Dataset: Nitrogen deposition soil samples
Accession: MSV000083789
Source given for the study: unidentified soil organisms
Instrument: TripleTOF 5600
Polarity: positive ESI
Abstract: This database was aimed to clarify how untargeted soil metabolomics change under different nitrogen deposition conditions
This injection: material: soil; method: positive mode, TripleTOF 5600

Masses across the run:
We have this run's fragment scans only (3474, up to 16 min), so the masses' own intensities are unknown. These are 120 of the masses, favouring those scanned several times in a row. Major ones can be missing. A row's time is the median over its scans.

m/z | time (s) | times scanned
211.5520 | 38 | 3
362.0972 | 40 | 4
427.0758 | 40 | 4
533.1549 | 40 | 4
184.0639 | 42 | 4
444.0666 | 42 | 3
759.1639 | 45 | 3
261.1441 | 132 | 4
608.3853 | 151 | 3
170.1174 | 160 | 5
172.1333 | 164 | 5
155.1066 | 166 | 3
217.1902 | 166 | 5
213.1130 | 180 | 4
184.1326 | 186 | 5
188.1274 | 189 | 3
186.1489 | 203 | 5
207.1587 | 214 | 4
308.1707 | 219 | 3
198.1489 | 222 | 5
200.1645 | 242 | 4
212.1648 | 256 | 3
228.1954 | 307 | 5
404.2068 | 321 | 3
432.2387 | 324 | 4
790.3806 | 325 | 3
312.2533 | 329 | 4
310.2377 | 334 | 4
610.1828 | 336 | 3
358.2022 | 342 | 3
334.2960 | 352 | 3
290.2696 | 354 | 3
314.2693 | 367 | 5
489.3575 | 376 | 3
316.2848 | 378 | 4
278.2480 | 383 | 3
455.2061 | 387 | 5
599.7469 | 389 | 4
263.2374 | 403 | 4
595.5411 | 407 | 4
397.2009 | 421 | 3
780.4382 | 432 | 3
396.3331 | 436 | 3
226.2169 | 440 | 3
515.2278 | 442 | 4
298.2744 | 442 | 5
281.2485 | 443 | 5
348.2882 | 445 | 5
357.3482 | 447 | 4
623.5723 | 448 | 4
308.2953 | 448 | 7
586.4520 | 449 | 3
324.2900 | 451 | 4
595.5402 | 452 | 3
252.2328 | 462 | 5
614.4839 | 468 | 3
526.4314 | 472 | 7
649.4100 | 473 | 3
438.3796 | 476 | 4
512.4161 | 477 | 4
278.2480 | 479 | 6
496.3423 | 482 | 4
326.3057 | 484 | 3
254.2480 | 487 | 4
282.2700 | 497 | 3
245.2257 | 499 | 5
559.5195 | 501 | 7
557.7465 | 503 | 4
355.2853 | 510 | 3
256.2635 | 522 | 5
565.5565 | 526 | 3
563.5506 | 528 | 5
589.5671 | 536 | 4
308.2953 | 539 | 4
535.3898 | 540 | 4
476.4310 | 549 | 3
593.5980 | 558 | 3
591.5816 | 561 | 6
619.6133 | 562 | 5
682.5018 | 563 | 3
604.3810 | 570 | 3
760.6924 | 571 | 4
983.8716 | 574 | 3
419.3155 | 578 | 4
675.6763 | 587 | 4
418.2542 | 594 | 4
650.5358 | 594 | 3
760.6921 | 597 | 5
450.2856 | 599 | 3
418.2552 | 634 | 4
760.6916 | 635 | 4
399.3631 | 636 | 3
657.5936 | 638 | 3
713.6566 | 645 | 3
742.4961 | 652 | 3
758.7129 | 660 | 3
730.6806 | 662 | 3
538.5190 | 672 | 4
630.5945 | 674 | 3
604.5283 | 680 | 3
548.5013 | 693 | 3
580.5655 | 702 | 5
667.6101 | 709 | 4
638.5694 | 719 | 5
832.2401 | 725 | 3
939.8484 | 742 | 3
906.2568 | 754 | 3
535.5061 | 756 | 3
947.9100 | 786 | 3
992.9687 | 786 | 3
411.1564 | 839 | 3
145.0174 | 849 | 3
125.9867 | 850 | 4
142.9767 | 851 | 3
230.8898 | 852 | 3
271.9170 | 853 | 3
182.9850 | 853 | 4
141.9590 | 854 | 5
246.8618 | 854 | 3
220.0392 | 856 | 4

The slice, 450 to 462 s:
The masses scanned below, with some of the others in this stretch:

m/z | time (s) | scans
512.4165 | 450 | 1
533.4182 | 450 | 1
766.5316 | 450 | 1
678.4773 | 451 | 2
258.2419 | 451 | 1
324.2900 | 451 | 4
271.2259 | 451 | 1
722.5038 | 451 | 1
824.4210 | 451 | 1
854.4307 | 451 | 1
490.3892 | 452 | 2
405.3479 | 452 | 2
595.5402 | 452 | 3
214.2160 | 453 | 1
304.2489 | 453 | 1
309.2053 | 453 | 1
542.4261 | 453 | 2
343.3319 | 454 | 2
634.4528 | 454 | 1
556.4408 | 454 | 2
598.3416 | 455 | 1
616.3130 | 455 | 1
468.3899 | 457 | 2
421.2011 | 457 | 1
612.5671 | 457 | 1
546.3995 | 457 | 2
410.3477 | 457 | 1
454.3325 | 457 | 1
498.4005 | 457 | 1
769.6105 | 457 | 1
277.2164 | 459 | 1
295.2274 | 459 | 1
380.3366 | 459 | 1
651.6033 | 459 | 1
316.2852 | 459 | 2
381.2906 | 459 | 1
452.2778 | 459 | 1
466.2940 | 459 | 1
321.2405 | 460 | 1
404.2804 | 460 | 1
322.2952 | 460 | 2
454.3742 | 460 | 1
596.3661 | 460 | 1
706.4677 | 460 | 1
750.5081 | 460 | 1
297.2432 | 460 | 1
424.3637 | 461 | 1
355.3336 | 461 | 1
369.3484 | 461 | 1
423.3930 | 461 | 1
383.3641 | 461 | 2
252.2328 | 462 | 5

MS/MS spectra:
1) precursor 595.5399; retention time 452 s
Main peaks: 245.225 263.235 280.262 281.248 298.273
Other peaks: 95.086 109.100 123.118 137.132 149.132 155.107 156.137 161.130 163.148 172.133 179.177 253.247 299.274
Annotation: Composition C36H71N2O4+; not identified further. Estimated probability 0.99.
Annotated peaks: 95.086 C7H11+; 109.100 C8H13+; 123.118 C9H15+; 137.132 C10H17+; 149.132 C11H17+; 155.107 C9H15O2+; 163.148 C12H19+; 172.133 C9H18NO2+; 245.225 C18H29+; 263.235 C13H31N2O3+; 280.262 C18H34NO+; 281.248 C18H33O2+; 298.273 C18H36NO2+

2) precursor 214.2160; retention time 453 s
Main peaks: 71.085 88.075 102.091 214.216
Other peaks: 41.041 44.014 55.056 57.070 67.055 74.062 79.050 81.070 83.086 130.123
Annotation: Tentatively Tridecanamide, CCCCCCCCCCCCC(N)=O or a related isomer (C13H27NO, [M+H]+). Estimated probability 0.64.
Annotated peaks: 44.014 CH2NO+; 57.070 C4H9+; 67.055 C5H7+; 71.085 C5H11+; 81.070 C6H9+; 83.086 C6H11+; 88.075 C4H10NO+; 102.091 C5H12NO+; 130.123 C7H16NO+ loss of C6H12; 214.216 C13H28NO+ (precursor)

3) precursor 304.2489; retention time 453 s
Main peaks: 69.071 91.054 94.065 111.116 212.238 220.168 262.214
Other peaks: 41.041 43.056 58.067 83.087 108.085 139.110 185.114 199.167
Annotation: Composition C16H34NO4+; not identified further. Estimated probability 0.99.
Annotated peaks: 69.071 C5H9+; 91.054 C7H7+; 111.116 C8H15+; 212.238 C14H30N+ loss of C2H4O4; 220.168 C14H22NO+

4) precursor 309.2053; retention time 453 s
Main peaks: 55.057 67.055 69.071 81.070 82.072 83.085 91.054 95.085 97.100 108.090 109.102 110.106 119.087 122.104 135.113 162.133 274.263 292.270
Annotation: Composition C16H30NaO4+; not identified further. This ion alone may not settle the call. Estimated probability 0.90.
Annotated peaks: 67.055 C5H7+; 69.071 C5H9+; 81.070 C6H9+; 83.085 C6H11+; 91.054 C7H7+; 95.085 C7H11+; 97.100 C7H13+; 109.102 C8H13+; 119.087 C9H11+

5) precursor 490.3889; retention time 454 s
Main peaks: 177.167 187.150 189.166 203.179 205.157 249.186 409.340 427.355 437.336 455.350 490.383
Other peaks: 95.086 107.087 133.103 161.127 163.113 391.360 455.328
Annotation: Composition C30H52NO4+; not identified further. A better scan would help confirm this. Some main peaks are unassigned, so the spectrum may be mixed.

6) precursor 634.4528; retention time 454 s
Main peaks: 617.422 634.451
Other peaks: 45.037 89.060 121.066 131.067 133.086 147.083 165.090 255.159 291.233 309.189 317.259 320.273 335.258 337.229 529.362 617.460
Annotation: Tentatively Nonoxynol-9, CCCCCCCCCc1ccc(OCCOCCOCCOCCOCCOCCOCCOCCOCCO)cc1 (C33H60O10, [M+NH4]+). Estimated probability 0.63. Class: Phenol ethers.
Chance of each structure for C33H60O10 [M+NH4]+: Nonoxynol-9, CCCCCCCCCc1ccc(OCCOCCOCCOCCOCCOCCOCCOCCOCCO)cc1: 0.63; CCCCCCC(C)(C)c1ccc(OCCOCCOCCOCCOCCOCCOCCOCCOCCO)cc1: 0.07; CCC(C)CCC(CC)c1ccc(OCCOCCOCCOCCOCCOCCOCCOCCOCCO)cc1: 0.06; CCC(C)CC(C)(CC)c1ccc(OCCOCCOCCOCCOCCOCCOCCOCCOCCO)cc1: 0.04; other: 0.20
Annotated peaks: 89.060 C4H9O2+; 121.066 C8H9O+; 133.086 C6H13O3+; 165.090 C10H13O2+; 255.159 C14H23O4+; 291.233 C19H31O2+; 309.189 C14H29O7+; 335.258 C21H35O3+; 617.422 C33H61O10+ loss of NH3; 634.451 C33H64NO10+ (precursor)

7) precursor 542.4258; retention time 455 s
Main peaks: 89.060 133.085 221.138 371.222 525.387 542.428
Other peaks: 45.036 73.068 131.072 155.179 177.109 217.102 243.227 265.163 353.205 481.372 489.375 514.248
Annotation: Ion C27H60NO9+, likely [M+NH4]+ of C27H56O9; structure open.

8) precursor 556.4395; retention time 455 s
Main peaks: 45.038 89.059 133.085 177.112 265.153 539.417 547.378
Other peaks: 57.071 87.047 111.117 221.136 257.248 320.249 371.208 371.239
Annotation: Composition C28H62NO9+; not identified further. Estimated probability 1.00. Class: Organooxygen compounds.
Annotated peaks: 57.071 C4H9+; 89.059 C4H9O2+; 133.085 C6H13O3+; 177.112 C8H17O4+; 539.417 C28H59O9+ loss of NH3

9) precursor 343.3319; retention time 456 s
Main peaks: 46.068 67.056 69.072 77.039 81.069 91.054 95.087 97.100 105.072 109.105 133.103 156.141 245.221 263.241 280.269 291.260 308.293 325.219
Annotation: Mass differences fit H2O + NH3 to 308.293. Fragments with one fitting formula: 91.054 C7H7+, 77.039 C6H5+. No formula scored well. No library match.

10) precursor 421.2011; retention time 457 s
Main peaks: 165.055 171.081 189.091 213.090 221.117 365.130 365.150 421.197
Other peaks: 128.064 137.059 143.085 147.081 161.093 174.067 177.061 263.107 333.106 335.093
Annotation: Ion C26H29O5+, likely [M+H]+ of C26H28O5; structure open. Estimated probability 0.80.
Chance of each structure for C26H28O5 [M+H]+: Kanzonol F, COc1c(CC=C(C)C)c(O)cc2c1C1Oc3cc4c(cc3C1CO2)C=CC(C)(C)O4: 0.07; COc1c(CC=C(C)C)c(O)cc2c1C1Oc3c(ccc4c3C=CC(C)(C)O4)C1CO2: 0.05; COc1c2c(cc3c1C1Oc4cc5c(cc4C1CO3)C=CC(C)(C)O5)OC(C)(C)CC2 (in silico): 0.04; other: 0.84
Annotated peaks: 143.085 C11H11+; 165.055 C9H9O3+; 171.081 C12H11O+; 174.067 C11H10O2+•; 189.091 C12H13O2+; 213.090 C14H13O2+; 221.117 C13H17O3+; 421.197 C26H29O5+ (precursor)

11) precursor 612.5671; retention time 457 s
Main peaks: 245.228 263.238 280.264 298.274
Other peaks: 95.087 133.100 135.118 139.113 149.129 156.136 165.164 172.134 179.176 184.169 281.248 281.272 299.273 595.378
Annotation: Best ion formula, uncertain: C36H74N3O4+. This ion alone may not settle the call. Estimated probability 0.89.
Annotated peaks: 172.134 C9H18NO2+; 245.228 C18H29+; 263.238 C18H31O+; 280.264 C18H34NO+; 281.248 C18H33O2+; 298.274 C18H36NO2+; 299.273 C22H35+

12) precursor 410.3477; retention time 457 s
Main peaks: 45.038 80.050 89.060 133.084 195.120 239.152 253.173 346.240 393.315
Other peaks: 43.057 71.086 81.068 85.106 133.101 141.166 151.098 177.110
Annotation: Composition C21H48NO6+; not identified further. A better scan would help confirm this. Some main peaks are unassigned, so the spectrum may be mixed.

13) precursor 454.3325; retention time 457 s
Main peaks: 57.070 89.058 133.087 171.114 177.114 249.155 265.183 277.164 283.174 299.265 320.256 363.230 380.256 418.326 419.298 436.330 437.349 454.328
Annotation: Fragments with one fitting formula: 89.058 C4H9O2+, 57.070 C4H9+. No formula scored well. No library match.

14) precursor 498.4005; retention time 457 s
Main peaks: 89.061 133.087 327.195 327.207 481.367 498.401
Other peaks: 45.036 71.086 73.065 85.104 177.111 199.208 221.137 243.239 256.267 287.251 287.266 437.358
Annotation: Composition C25H56NO8+; not identified further. A better scan would help confirm this.

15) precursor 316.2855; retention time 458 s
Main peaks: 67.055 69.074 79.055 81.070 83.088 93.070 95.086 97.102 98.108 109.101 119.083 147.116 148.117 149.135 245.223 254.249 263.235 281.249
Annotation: Best ion formula, uncertain: C18H38NO3+. Estimated probability 0.86.
Annotated peaks: 67.055 C5H7+; 79.055 C6H7+; 81.070 C6H9+; 93.070 C7H9+; 95.086 C7H11+; 97.102 C7H13+; 109.101 C8H13+; 147.116 C11H15+; 254.249 C16H32NO+ loss of C2H6O2; 263.235 C18H31O+ loss of 2 H2O + NH3; 281.249 C18H33O2+ loss of H2O + NH3

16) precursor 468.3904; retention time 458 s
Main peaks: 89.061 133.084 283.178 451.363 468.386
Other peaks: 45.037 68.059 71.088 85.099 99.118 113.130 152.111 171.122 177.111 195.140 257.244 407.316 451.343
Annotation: Ion C24H54NO7+, likely [M+NH4]+ of C24H50O7; structure open. A better scan would help confirm this. Estimated probability 0.91.
Chance of each structure for C24H50O7 [M+NH4]+: Hexaethylene glycol monododecyl ether, CCCCCCCCCCCCOCCOCCOCCOCCOCCOCCO: 0.41; CCCCCCCCCCC(C)OCCOCCOCCOCCOCCOCCO (in silico): 0.04; CCCCCCCC(CCCC)OCCOCCOCCOCCOCCOCCO: 0.03; other: 0.52
Annotated peaks: 99.118 C7H15+; 451.363 C24H51O7+ loss of NH3; 468.386 C24H54NO7+ (precursor)

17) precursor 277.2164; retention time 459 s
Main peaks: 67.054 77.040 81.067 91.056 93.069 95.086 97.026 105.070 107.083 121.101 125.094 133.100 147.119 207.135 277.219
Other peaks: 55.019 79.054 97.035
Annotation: Fragments with one fitting formula: 121.101 C9H13+, 105.070 C8H9+, 95.086 C7H11+, 93.069 C7H9+, 79.054 C6H7+, 77.040 C6H5+, 67.054 C5H7+. No formula scored well. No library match.

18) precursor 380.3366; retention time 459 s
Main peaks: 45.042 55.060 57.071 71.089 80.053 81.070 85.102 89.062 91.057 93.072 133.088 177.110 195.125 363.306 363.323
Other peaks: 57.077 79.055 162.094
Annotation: Composition C20H46NO5+; not identified further. A better scan would help confirm this.

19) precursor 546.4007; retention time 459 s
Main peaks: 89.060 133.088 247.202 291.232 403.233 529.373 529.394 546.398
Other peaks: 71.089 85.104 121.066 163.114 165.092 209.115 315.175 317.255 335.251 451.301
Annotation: Composition C29H56NO8+; not identified further. Estimated probability 1.00.
Annotated peaks: 165.092 C10H13O2+; 291.232 C19H31O2+; 403.233 C20H35O8+; 529.373 C29H53O8+ loss of NH3; 546.398 C29H56NO8+ (precursor)

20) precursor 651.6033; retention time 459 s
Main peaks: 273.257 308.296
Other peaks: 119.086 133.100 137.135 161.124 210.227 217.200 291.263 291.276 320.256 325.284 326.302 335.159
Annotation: Best ion formula, uncertain: C40H79N2O4+. Estimated probability 0.86.
Annotated peaks: 273.257 C20H33+; 291.263 C15H35N2O3+; 308.296 C20H38NO+; 325.284 C19H37N2O2+

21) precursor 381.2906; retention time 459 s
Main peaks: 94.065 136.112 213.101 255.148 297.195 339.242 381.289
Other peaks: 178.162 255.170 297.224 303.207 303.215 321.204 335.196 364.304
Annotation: Tentatively 1,3-bis[2,6-di(propan-2-yl)phenyl]urea, CC(C)c1cccc(C(C)C)c1NC(=O)Nc1c(C(C)C)cccc1C(C)C or a related isomer (C25H36N2O, [M+H]+). Estimated probability 0.52. Class: Benzene and substituted derivatives.
Chance of each structure for C25H36N2O [M+H]+: 1,3-bis[2,6-di(propan-2-yl)phenyl]urea, CC(C)c1cccc(C(C)C)c1NC(=O)Nc1c(C(C)C)cccc1C(C)C: 0.37; other: 0.63
Annotated peaks: 94.065 C6H8N+; 136.112 C9H14N+; 213.101 C13H13N2O+; 255.148 C16H19N2O+; 297.195 C19H25N2O+ loss of C6H12; 339.242 C22H31N2O+ loss of C3H6; 381.289 C25H37N2O+ (precursor)

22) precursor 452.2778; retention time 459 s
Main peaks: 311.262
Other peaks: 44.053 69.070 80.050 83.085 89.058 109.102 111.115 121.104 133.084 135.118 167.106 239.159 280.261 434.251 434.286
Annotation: Lipid: LPE 16:1 (C21H42NO7P, [M+H]+).
Annotated peaks: 80.050 C5H6N+

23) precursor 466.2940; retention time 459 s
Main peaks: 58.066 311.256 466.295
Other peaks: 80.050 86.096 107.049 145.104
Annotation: Fragments with one fitting formula: 80.050 C5H6N+. Tentative formulas, best first: C22H45NO7P+ 0.30; C29H40NO4+ 0.18. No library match.

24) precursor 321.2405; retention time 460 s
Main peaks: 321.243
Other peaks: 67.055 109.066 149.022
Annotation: Best ion formula, uncertain: C20H33O3+. A better scan would help confirm this. Estimated probability 0.55.
Annotated peaks: 67.055 C5H7+; 109.066 C7H9O+; 321.243 C20H33O3+ (precursor)

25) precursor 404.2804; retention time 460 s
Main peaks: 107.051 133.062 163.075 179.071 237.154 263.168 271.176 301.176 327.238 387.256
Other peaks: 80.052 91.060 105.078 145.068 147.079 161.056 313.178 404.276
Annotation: Best ion formula, uncertain: C24H38NO4+.

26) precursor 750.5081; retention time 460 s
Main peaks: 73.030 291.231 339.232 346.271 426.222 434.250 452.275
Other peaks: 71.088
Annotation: Best ion formula, uncertain: C42H73NO8P+.
Annotated peaks: 291.231 C19H31O2+; 452.275 C21H43NO7P+

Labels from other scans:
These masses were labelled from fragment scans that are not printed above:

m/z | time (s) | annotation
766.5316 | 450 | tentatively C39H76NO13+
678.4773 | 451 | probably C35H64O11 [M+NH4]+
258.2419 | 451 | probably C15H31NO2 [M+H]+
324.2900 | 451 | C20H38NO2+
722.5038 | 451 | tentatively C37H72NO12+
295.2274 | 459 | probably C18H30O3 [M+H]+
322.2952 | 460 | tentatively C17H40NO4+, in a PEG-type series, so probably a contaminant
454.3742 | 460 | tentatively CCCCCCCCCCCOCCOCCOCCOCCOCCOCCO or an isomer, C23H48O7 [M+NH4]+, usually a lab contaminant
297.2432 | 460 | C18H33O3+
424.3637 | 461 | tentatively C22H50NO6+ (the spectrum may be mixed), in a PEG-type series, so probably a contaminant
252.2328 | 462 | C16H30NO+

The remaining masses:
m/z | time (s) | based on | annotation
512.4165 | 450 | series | probably an ethoxylated polymer, one of a series with steps of C2H4O
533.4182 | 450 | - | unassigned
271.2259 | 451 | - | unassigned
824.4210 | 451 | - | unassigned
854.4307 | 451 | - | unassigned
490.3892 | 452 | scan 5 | probably C30H52NO4+ (the spectrum may be mixed)
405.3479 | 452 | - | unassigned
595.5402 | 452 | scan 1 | C36H71N2O4+
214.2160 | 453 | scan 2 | tentatively Tridecanamide or an isomer, C13H27NO [M+H]+
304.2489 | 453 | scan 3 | C16H34NO4+
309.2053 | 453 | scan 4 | probably C16H30NaO4+
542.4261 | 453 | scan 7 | probably C27H56O9 [M+NH4]+, in a PEG-type series, so probably a contaminant
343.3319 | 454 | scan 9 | unassigned
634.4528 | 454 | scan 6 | tentatively Nonoxynol-9, C33H60O10 [M+NH4]+, usually a lab contaminant
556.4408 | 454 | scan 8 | C28H62NO9+, in a PEG-type series, so probably a contaminant
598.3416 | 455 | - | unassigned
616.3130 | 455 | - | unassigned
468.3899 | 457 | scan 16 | probably C24H50O7 [M+NH4]+, in a PEG-type series, so probably a contaminant
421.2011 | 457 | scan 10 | probably C26H28O5 [M+H]+
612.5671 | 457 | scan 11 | tentatively C36H74N3O4+
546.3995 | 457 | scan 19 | C29H56NO8+
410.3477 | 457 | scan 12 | probably C21H48NO6+ (the spectrum may be mixed), in a PEG-type series, so probably a contaminant
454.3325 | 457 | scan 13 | unassigned
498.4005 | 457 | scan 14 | probably C25H56NO8+, in a PEG-type series, so probably a contaminant
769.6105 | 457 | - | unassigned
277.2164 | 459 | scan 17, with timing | probably [M+H-H2O]+ of the molecule that gives 295.2274 (C18H30O3)
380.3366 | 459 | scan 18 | probably C20H46NO5+, in a PEG-type series, so probably a contaminant
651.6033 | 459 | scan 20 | tentatively C40H79N2O4+
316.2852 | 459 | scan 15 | tentatively C18H38NO3+
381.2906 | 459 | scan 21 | tentatively 1,3-bis[2,6-di(propan-2-yl)phenyl]urea or an isomer, C25H36N2O [M+H]+, usually a lab contaminant
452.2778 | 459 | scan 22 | LPE 16:1, C21H42NO7P [M+H]+
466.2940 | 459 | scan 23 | unassigned
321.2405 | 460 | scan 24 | tentatively C20H33O3+
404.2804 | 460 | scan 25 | tentatively C24H38NO4+
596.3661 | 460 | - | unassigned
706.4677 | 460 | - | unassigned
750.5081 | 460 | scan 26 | tentatively C42H73NO8P+
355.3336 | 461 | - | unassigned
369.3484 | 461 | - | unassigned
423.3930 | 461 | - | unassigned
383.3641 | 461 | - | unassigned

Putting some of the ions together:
- At 459 s, 2 masses probably come from one molecule, C18H30O3: 295.2274 [M+H]+ and 277.2164 [M+H-H2O]+.